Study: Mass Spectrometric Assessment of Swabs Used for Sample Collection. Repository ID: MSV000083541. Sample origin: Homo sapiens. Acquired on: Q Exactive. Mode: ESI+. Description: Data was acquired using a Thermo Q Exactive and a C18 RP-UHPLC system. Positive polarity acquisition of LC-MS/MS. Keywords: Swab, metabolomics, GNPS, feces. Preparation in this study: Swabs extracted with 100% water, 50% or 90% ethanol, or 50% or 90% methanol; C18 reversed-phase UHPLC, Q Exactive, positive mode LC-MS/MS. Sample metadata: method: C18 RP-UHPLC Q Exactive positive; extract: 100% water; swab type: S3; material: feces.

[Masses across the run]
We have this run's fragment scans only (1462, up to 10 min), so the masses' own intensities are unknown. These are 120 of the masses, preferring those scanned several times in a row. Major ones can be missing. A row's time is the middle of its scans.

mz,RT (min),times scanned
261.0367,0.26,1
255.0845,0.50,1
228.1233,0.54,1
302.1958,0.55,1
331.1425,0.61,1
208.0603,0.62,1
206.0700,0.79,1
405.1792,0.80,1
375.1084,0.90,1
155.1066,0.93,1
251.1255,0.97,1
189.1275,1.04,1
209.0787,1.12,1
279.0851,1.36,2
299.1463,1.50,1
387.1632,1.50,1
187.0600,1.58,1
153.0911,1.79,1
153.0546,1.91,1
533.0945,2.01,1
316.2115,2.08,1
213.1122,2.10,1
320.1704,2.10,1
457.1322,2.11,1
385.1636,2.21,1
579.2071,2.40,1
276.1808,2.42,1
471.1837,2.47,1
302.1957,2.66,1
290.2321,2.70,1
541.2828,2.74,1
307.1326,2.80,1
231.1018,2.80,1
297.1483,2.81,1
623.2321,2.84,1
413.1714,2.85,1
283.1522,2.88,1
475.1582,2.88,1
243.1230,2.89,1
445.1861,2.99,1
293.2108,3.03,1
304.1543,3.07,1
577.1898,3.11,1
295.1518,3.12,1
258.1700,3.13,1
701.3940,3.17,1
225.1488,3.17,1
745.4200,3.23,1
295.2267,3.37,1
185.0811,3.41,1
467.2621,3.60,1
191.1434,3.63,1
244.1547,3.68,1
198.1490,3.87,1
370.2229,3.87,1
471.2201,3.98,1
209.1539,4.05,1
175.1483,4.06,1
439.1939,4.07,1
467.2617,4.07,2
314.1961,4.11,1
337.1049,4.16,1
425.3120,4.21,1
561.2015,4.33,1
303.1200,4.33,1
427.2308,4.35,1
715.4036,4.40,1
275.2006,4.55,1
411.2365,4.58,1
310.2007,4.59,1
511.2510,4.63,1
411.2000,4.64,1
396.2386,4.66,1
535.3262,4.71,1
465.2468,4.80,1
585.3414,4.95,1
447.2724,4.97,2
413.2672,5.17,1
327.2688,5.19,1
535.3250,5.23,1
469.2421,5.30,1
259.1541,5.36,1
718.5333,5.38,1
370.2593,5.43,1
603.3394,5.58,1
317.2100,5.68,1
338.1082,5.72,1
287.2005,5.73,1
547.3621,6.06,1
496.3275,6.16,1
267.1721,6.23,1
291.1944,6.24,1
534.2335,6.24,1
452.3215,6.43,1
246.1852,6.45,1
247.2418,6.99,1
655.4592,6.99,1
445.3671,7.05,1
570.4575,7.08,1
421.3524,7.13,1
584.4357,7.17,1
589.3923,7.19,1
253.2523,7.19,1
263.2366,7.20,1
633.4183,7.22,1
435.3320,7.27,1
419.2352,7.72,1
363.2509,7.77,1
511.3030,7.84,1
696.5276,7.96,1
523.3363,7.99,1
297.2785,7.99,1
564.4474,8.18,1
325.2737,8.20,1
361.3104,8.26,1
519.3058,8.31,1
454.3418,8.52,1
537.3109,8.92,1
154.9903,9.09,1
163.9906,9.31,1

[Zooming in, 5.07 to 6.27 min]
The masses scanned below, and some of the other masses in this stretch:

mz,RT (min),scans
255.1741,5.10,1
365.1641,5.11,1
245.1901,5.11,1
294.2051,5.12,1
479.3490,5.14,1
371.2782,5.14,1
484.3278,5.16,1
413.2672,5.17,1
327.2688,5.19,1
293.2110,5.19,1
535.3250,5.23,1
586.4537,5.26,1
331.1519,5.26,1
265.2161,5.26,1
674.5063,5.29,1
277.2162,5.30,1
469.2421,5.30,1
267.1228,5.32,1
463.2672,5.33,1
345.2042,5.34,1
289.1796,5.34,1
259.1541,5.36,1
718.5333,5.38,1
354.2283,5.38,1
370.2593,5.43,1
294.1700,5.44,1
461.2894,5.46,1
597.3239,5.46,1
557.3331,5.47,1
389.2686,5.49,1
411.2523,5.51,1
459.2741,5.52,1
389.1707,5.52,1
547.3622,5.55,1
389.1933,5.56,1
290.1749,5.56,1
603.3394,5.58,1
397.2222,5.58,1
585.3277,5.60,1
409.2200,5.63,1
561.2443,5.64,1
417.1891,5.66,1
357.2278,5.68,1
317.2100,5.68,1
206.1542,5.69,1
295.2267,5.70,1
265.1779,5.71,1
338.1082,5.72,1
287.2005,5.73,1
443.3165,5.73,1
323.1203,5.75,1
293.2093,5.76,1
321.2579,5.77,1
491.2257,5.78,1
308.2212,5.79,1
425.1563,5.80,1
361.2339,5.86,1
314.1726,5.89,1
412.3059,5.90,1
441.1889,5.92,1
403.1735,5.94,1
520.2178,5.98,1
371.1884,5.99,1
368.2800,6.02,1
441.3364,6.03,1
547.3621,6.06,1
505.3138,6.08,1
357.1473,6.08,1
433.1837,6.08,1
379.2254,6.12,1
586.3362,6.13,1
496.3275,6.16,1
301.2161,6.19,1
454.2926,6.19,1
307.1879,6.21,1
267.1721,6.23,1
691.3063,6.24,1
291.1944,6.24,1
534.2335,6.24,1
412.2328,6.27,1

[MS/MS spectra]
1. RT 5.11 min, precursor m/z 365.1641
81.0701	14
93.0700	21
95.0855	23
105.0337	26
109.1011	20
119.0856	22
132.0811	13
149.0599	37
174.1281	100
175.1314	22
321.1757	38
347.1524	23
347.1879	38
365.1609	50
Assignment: Losses from the precursor: CO2 to 321.1757. Small ions: 174.1281 C12H16N+, 132.0811 C9H10N+, 119.0856 C9H11+, 109.1011 C8H13+, 95.0855 C7H11+, 93.0700 C7H9+, 81.0701 C6H9+. No confident formula. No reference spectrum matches.

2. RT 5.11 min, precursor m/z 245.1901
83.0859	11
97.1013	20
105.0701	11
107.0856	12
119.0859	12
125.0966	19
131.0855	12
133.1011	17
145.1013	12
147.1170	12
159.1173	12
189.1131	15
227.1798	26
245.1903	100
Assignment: Ion formula C17H25O+; adduct and structure open. A better scan would help confirm this.
Peaks: 83.0859 C6H11+; 97.1013 C7H13+; 105.0701 C8H9+; 107.0856 C8H11+; 119.0859 C9H11+; 125.0966 C8H13O+; 131.0855 C10H11+; 133.1011 C10H13+; 145.1013 C11H13+; 147.1170 C11H15+; 159.1173 C12H15+; 227.1798 C17H23+; 245.1903 precursor

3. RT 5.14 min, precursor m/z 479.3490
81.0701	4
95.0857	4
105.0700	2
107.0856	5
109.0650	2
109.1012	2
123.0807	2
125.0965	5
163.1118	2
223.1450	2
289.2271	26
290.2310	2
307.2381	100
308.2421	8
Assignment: Tentative formulas, best first: C27H47N2O5+, score 0.33. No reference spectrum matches.

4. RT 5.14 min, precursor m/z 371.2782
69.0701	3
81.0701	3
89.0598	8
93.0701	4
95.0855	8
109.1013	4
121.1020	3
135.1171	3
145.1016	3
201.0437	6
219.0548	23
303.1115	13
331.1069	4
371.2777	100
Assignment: Best ion formula, uncertain: C21H39O5+. A better scan would help confirm this.

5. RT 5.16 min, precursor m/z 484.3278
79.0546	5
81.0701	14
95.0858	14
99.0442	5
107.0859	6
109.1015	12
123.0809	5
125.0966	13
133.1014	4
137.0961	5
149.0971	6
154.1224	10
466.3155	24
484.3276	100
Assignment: Best ion formula, uncertain: C26H46NO7+. A better scan would help confirm this.
Peaks: 79.0546 C6H7+; 81.0701 C6H9+; 95.0858 C7H11+; 99.0442 C5H7O2+; 107.0859 C8H11+; 109.1015 C8H13+; 123.0809 C8H11O+; 125.0966 C8H13O+; 133.1014 C10H13+; 137.0961 C9H13O+; 149.0971 C10H13O+; 154.1224 C9H16NO+; 466.3155 C26H44NO6+; 484.3276 precursor

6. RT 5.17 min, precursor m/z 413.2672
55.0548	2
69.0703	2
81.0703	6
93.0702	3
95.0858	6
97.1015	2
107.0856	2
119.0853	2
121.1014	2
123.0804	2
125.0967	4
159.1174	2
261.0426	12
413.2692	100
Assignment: Best ion formula, uncertain: C24H38NaO4+. Another ion of the same compound would help confirm this.
Peaks: 55.0548 C4H7+; 69.0703 C5H9+; 81.0703 C6H9+; 93.0702 C7H9+; 95.0858 C7H11+; 97.1015 C7H13+; 107.0856 C8H11+; 119.0853 C9H11+; 121.1014 C9H13+; 123.0804 C8H11O+; 125.0967 C8H13O+; 159.1174 C12H15+; 413.2692 precursor

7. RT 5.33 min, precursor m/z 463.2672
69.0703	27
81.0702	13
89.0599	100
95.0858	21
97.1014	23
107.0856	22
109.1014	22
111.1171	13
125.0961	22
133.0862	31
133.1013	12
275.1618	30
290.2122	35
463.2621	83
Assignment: Small ions: 133.1013 C10H13+, 133.0862 C6H13O3+, 125.0961 C8H13O+, 111.1171 C8H15+, 109.1014 C8H13+, 107.0856 C8H11+, 97.1014 C7H13+, 95.0858 C7H11+, 89.0599 C4H9O2+, 81.0702 C6H9+, 69.0703 C5H9+. Often a marker: 133.0862 (polyethylene glycol unit), 89.0599 (polyethylene glycol unit); isomers are possible. No confident formula. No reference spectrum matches.

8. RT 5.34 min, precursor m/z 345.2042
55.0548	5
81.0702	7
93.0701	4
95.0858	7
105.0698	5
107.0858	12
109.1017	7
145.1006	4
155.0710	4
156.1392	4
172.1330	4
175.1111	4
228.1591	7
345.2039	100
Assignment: Small ions: 156.1392 C9H18NO+, 155.0710 C8H11O3+, 109.1017 C8H13+, 107.0858 C8H11+, 105.0698 C8H9+, 95.0858 C7H11+, 93.0701 C7H9+, 81.0702 C6H9+, 55.0548 C4H7+. No confident formula. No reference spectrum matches.

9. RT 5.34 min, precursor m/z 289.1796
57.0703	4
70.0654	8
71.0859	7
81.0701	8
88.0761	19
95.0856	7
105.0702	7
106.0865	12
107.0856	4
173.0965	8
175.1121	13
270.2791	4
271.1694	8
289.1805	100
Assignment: Losses from the precursor: H2O to 271.1694. Small ions: 107.0856 C8H11+, 105.0702 C8H9+, 95.0856 C7H11+, 88.0761 C4H10NO+, 81.0701 C6H9+, 71.0859 C5H11+, 70.0654 C4H8N+, 57.0703 C4H9+. Often a marker: 70.0654 (proline immonium); isomers are possible. No confident formula. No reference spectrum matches.

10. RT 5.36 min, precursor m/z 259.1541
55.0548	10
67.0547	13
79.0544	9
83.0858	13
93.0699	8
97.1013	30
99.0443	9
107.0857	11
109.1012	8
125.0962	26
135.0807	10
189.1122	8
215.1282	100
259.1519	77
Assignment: Losses from the precursor: C6H10O5 to 97.1013. Tentative formulas, best first: C13H23O5+, score 0.88. Top candidate: [M+H]+ of C13H22O5. If C13H23O5+: fragments: 215.1282 C11H19O4+, 189.1122 C9H17O4+, 135.0807 C9H11O+, 125.0962 C8H13O+, 109.1012 C8H13+, 107.0857 C8H11+, 99.0443 C5H7O2+, 97.1013 C7H13+, 93.0699 C7H9+, 83.0858 C6H11+, 79.0544 C6H7+, 67.0547 C5H7+, 55.0548 C4H7+. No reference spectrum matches.

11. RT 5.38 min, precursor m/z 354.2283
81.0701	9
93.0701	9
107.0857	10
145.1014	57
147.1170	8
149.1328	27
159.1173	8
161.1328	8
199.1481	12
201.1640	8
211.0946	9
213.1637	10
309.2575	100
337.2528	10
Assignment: Best ion formula, uncertain: C19H32NO5+. A better scan would help confirm this.

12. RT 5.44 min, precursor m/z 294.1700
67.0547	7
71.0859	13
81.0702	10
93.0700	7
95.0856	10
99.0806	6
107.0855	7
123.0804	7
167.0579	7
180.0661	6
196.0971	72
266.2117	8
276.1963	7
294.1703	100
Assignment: Best ion formula, uncertain: C16H24NO4+.
Peaks: 67.0547 C5H7+; 71.0859 C5H11+; 81.0702 C6H9+; 93.0700 C7H9+; 95.0856 C7H11+; 99.0806 C6H11O+; 107.0855 C8H11+; 123.0804 C8H11O+; 180.0661 C9H10NO3+; 196.0971 C10H14NO3+; 294.1703 precursor

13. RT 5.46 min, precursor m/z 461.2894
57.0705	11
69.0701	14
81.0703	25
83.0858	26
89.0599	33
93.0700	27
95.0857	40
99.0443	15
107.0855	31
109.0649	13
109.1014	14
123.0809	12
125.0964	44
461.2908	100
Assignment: Small ions: 125.0964 C8H13O+, 123.0809 C8H11O+, 109.1014 C8H13+, 109.0649 C7H9O+, 107.0855 C8H11+, 99.0443 C5H7O2+, 95.0857 C7H11+, 93.0700 C7H9+, 89.0599 C4H9O2+, 83.0858 C6H11+, 81.0703 C6H9+, 69.0701 C5H9+, 57.0705 C4H9+. Often a marker: 89.0599 (polyethylene glycol unit); isomers are possible. No confident formula. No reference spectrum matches.

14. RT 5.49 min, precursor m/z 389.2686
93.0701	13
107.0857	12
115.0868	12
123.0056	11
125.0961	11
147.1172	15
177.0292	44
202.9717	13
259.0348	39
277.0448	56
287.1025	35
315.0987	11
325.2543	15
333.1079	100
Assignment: C24H37O4+; most likely C24H36O4 as [M+H]+. No structure assigned.

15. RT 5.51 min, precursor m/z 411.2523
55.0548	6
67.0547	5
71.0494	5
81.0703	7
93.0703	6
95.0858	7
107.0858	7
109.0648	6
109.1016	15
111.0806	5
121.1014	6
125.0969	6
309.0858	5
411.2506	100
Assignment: Best ion formula, uncertain: C24H36NaO4+. Another ion of the same compound would help confirm this.
Peaks: 55.0548 C4H7+; 67.0547 C5H7+; 71.0494 C4H7O+; 81.0703 C6H9+; 93.0703 C7H9+; 95.0858 C7H11+; 107.0858 C8H11+; 109.0648 C7H9O+; 109.1016 C8H13+; 111.0806 C7H11O+; 121.1014 C9H13+; 125.0969 C8H13O+; 411.2506 precursor

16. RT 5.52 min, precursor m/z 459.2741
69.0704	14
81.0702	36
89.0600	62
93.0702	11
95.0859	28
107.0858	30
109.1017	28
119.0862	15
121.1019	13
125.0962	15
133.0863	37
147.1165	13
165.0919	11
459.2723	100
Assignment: Best ion formula, uncertain: C27H39O6+.
Peaks: 69.0704 C5H9+; 81.0702 C6H9+; 93.0702 C7H9+; 95.0859 C7H11+; 107.0858 C8H11+; 109.1017 C8H13+; 119.0862 C9H11+; 121.1019 C9H13+; 125.0962 C8H13O+; 147.1165 C11H15+; 165.0919 C10H13O2+; 459.2723 precursor

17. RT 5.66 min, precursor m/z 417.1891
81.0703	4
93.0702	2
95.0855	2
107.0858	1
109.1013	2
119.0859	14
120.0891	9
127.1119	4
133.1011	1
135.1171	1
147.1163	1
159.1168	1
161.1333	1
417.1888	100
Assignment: Best ion formula, uncertain: C21H30NaO7+. A better scan would help confirm this.
Peaks: 81.0703 C6H9+; 93.0702 C7H9+; 95.0855 C7H11+; 107.0858 C8H11+; 109.1013 C8H13+; 119.0859 C9H11+; 127.1119 C8H15O+; 133.1011 C10H13+; 135.1171 C10H15+; 147.1163 C11H15+; 159.1168 C12H15+; 161.1333 C12H17+; 417.1888 precursor

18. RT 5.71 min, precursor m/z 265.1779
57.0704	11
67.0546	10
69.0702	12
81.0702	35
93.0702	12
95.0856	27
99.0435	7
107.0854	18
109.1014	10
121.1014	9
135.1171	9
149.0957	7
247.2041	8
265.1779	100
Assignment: C14H26NaO3+; most likely C14H26O3 as [M+Na]+. No structure assigned. Another ion of the same compound would help confirm this.
Peaks: 57.0704 C4H9+; 67.0546 C5H7+; 69.0702 C5H9+; 81.0702 C6H9+; 93.0702 C7H9+; 95.0856 C7H11+; 99.0435 C5H7O2+; 107.0854 C8H11+; 109.1014 C8H13+; 121.1014 C9H13+; 135.1171 C10H15+; 265.1779 precursor

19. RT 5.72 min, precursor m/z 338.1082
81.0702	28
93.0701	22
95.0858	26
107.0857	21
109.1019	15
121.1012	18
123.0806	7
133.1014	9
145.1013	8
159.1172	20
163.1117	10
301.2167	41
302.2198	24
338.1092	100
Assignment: Small ions: 133.1014 C10H13+, 123.0806 C8H11O+, 121.1012 C9H13+, 109.1019 C8H13+, 107.0857 C8H11+, 95.0858 C7H11+, 93.0701 C7H9+, 81.0702 C6H9+. No confident formula. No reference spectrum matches.

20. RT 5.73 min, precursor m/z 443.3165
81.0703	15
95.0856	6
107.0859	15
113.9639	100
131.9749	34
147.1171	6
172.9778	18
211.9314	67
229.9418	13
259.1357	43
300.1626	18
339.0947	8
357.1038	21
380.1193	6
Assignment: Small ions: 147.1171 C11H15+, 107.0859 C8H11+, 95.0856 C7H11+, 81.0703 C6H9+. No confident formula. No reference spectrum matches.

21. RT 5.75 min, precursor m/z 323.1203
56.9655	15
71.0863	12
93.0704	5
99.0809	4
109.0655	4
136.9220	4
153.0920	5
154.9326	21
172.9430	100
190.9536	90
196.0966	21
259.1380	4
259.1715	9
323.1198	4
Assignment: Small ions: 71.0863 C5H11+. No confident formula. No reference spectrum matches.

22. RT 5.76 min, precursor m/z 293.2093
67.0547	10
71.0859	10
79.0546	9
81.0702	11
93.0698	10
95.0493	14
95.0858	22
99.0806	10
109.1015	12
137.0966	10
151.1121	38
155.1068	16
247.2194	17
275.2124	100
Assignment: Small ions: 155.1068 C9H15O2+, 109.1015 C8H13+, 99.0806 C6H11O+, 95.0858 C7H11+, 93.0698 C7H9+, 81.0702 C6H9+, 79.0546 C6H7+, 71.0859 C5H11+, 67.0547 C5H7+. No confident formula. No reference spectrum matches.

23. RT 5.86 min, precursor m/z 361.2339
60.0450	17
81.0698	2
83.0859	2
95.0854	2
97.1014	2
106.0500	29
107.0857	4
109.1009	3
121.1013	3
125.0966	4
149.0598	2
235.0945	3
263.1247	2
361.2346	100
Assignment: Small ions: 125.0966 C8H13O+, 121.1013 C9H13+, 109.1009 C8H13+, 107.0857 C8H11+, 106.0500 C3H8NO3+, 97.1014 C7H13+, 95.0854 C7H11+, 83.0859 C6H11+, 81.0698 C6H9+, 60.0450 C2H6NO+. Tentative formulas, best first: C17H33N2O6+, score 0.29. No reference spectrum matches.

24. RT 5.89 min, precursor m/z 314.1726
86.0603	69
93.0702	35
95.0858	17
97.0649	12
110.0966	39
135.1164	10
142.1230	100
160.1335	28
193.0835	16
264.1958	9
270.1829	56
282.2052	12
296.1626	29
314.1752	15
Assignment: Best ion formula, uncertain: C17H25NNaO3+.
Peaks: 86.0603 C4H8NO+; 93.0702 C7H9+; 95.0858 C7H11+; 97.0649 C6H9O+; 110.0966 C7H12N+; 135.1164 C10H15+; 142.1230 C8H16NO+; 160.1335 C8H18NO2+; 193.0835 C9H14NaO3+; 270.1829 C16H25NNaO+; 296.1626 C17H23NNaO2+; 314.1752 precursor

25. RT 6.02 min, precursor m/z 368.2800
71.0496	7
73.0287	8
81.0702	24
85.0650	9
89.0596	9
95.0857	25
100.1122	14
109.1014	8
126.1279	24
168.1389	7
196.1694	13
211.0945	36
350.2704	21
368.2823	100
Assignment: Best ion formula, uncertain: C21H38NO4+.
Peaks: 71.0496 C4H7O+; 73.0287 C3H5O2+; 81.0702 C6H9+; 85.0650 C5H9O+; 95.0857 C7H11+; 100.1122 C6H14N+; 109.1014 C8H13+; 126.1279 C8H16N+; 168.1389 C10H18NO+; 196.1694 C12H22NO+; 350.2704 C21H36NO3+; 368.2823 precursor

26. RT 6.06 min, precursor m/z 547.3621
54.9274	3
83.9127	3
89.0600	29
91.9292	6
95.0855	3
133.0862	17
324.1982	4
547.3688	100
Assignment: Small ions: 133.0862 C6H13O3+, 95.0855 C7H11+, 89.0600 C4H9O2+. Often a marker: 133.0862 (polyethylene glycol unit), 89.0600 (polyethylene glycol unit); isomers are possible. Tentative formulas, best first: C32H51O7+, score 0.24. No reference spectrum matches.

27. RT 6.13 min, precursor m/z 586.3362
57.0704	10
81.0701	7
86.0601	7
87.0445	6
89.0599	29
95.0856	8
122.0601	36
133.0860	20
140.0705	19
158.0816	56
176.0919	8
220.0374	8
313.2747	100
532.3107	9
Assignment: Best ion formula, uncertain: C26H53NO11P+.
Peaks: 57.0704 C4H9+; 81.0701 C6H9+; 86.0601 C4H8NO+; 87.0445 C4H7O2+; 89.0599 C4H9O2+; 95.0856 C7H11+; 122.0601 C7H8NO+; 133.0860 C6H13O3+; 140.0705 C7H10NO2+; 158.0816 C7H12NO3+; 176.0919 C7H14NO4+; 220.0374 C7H11NO5P+; 313.2747 C19H37O3+

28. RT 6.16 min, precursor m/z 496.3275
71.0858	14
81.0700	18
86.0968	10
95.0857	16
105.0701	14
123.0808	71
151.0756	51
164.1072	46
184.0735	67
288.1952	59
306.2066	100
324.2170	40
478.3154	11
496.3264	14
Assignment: Small ions: 164.1072 C10H14NO+, 123.0808 C8H11O+, 105.0701 C8H9+, 95.0857 C7H11+, 86.0968 C5H12N+, 81.0700 C6H9+, 71.0858 C5H11+. No confident formula. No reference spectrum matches.

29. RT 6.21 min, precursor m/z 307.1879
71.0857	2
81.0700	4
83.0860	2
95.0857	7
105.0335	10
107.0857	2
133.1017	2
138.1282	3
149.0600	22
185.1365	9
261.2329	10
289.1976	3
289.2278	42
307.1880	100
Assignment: Small ions: 138.1282 C9H16N+, 95.0857 C7H11+, 83.0860 C6H11+, 81.0700 C6H9+, 71.0857 C5H11+. No confident formula. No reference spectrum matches.

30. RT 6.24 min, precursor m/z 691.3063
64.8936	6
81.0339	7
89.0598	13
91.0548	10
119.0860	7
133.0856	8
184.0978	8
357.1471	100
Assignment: Small ions: 119.0860 C9H11+, 91.0548 C7H7+, 89.0598 C4H9O2+, 81.0339 C5H5O+. No confident formula. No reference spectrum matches.

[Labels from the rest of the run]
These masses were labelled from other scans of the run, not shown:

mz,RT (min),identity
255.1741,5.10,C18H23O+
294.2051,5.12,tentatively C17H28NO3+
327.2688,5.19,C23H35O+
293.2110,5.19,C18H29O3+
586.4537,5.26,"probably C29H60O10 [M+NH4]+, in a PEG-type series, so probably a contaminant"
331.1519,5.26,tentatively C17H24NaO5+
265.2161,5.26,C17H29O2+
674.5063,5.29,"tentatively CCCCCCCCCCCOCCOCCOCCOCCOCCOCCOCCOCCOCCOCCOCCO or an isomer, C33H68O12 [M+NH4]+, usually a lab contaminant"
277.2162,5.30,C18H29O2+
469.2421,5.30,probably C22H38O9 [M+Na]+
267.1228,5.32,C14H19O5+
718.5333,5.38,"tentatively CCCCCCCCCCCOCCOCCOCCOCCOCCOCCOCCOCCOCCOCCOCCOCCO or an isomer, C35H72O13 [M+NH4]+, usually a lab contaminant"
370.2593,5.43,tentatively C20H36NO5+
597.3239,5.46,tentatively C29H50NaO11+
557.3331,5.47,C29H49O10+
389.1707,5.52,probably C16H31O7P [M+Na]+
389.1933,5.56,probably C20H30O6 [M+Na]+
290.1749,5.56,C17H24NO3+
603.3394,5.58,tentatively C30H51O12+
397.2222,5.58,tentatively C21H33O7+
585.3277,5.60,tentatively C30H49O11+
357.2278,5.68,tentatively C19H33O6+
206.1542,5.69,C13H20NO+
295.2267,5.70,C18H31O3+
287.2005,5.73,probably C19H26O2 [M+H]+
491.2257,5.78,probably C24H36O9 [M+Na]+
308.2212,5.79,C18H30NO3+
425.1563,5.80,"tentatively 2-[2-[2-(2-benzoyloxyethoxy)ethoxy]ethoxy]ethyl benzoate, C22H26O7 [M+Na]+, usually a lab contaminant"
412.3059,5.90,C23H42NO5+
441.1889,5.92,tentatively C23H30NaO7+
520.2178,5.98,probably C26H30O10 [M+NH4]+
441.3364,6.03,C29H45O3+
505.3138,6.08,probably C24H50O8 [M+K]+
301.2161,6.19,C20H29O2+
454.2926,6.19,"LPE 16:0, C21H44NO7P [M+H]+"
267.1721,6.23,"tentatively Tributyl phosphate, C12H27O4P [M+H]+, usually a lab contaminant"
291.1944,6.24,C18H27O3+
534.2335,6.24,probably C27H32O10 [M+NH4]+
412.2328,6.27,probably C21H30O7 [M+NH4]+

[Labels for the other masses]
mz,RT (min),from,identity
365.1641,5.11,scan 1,no label
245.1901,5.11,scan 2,probably C17H25O+
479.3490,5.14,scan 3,no label
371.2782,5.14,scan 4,tentatively C21H39O5+
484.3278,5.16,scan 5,tentatively C26H46NO7+
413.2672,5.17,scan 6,tentatively C24H38NaO4+
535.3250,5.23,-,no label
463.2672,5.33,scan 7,no label
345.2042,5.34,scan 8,no label
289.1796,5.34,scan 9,no label
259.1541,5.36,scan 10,no label
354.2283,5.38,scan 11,tentatively C19H32NO5+
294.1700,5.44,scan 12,tentatively C16H24NO4+
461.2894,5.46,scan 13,no label
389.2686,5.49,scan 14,probably C24H36O4 [M+H]+
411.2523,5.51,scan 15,tentatively C24H36NaO4+
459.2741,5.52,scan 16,tentatively C27H39O6+
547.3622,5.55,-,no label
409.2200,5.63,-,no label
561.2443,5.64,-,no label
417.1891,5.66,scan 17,tentatively C21H30NaO7+
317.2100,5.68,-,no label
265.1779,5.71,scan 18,probably C14H26O3 [M+Na]+
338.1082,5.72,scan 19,no label
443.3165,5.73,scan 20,no label
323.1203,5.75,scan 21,no label
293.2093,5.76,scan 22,no label
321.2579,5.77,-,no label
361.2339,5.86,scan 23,no label
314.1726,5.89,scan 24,tentatively C17H25NNaO3+
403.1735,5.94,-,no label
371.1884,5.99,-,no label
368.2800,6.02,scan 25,tentatively C21H38NO4+
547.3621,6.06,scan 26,no label
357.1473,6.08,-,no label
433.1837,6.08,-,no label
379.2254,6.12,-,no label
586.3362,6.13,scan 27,tentatively C26H53NO11P+
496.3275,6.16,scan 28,no label
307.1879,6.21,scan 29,no label
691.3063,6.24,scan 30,no label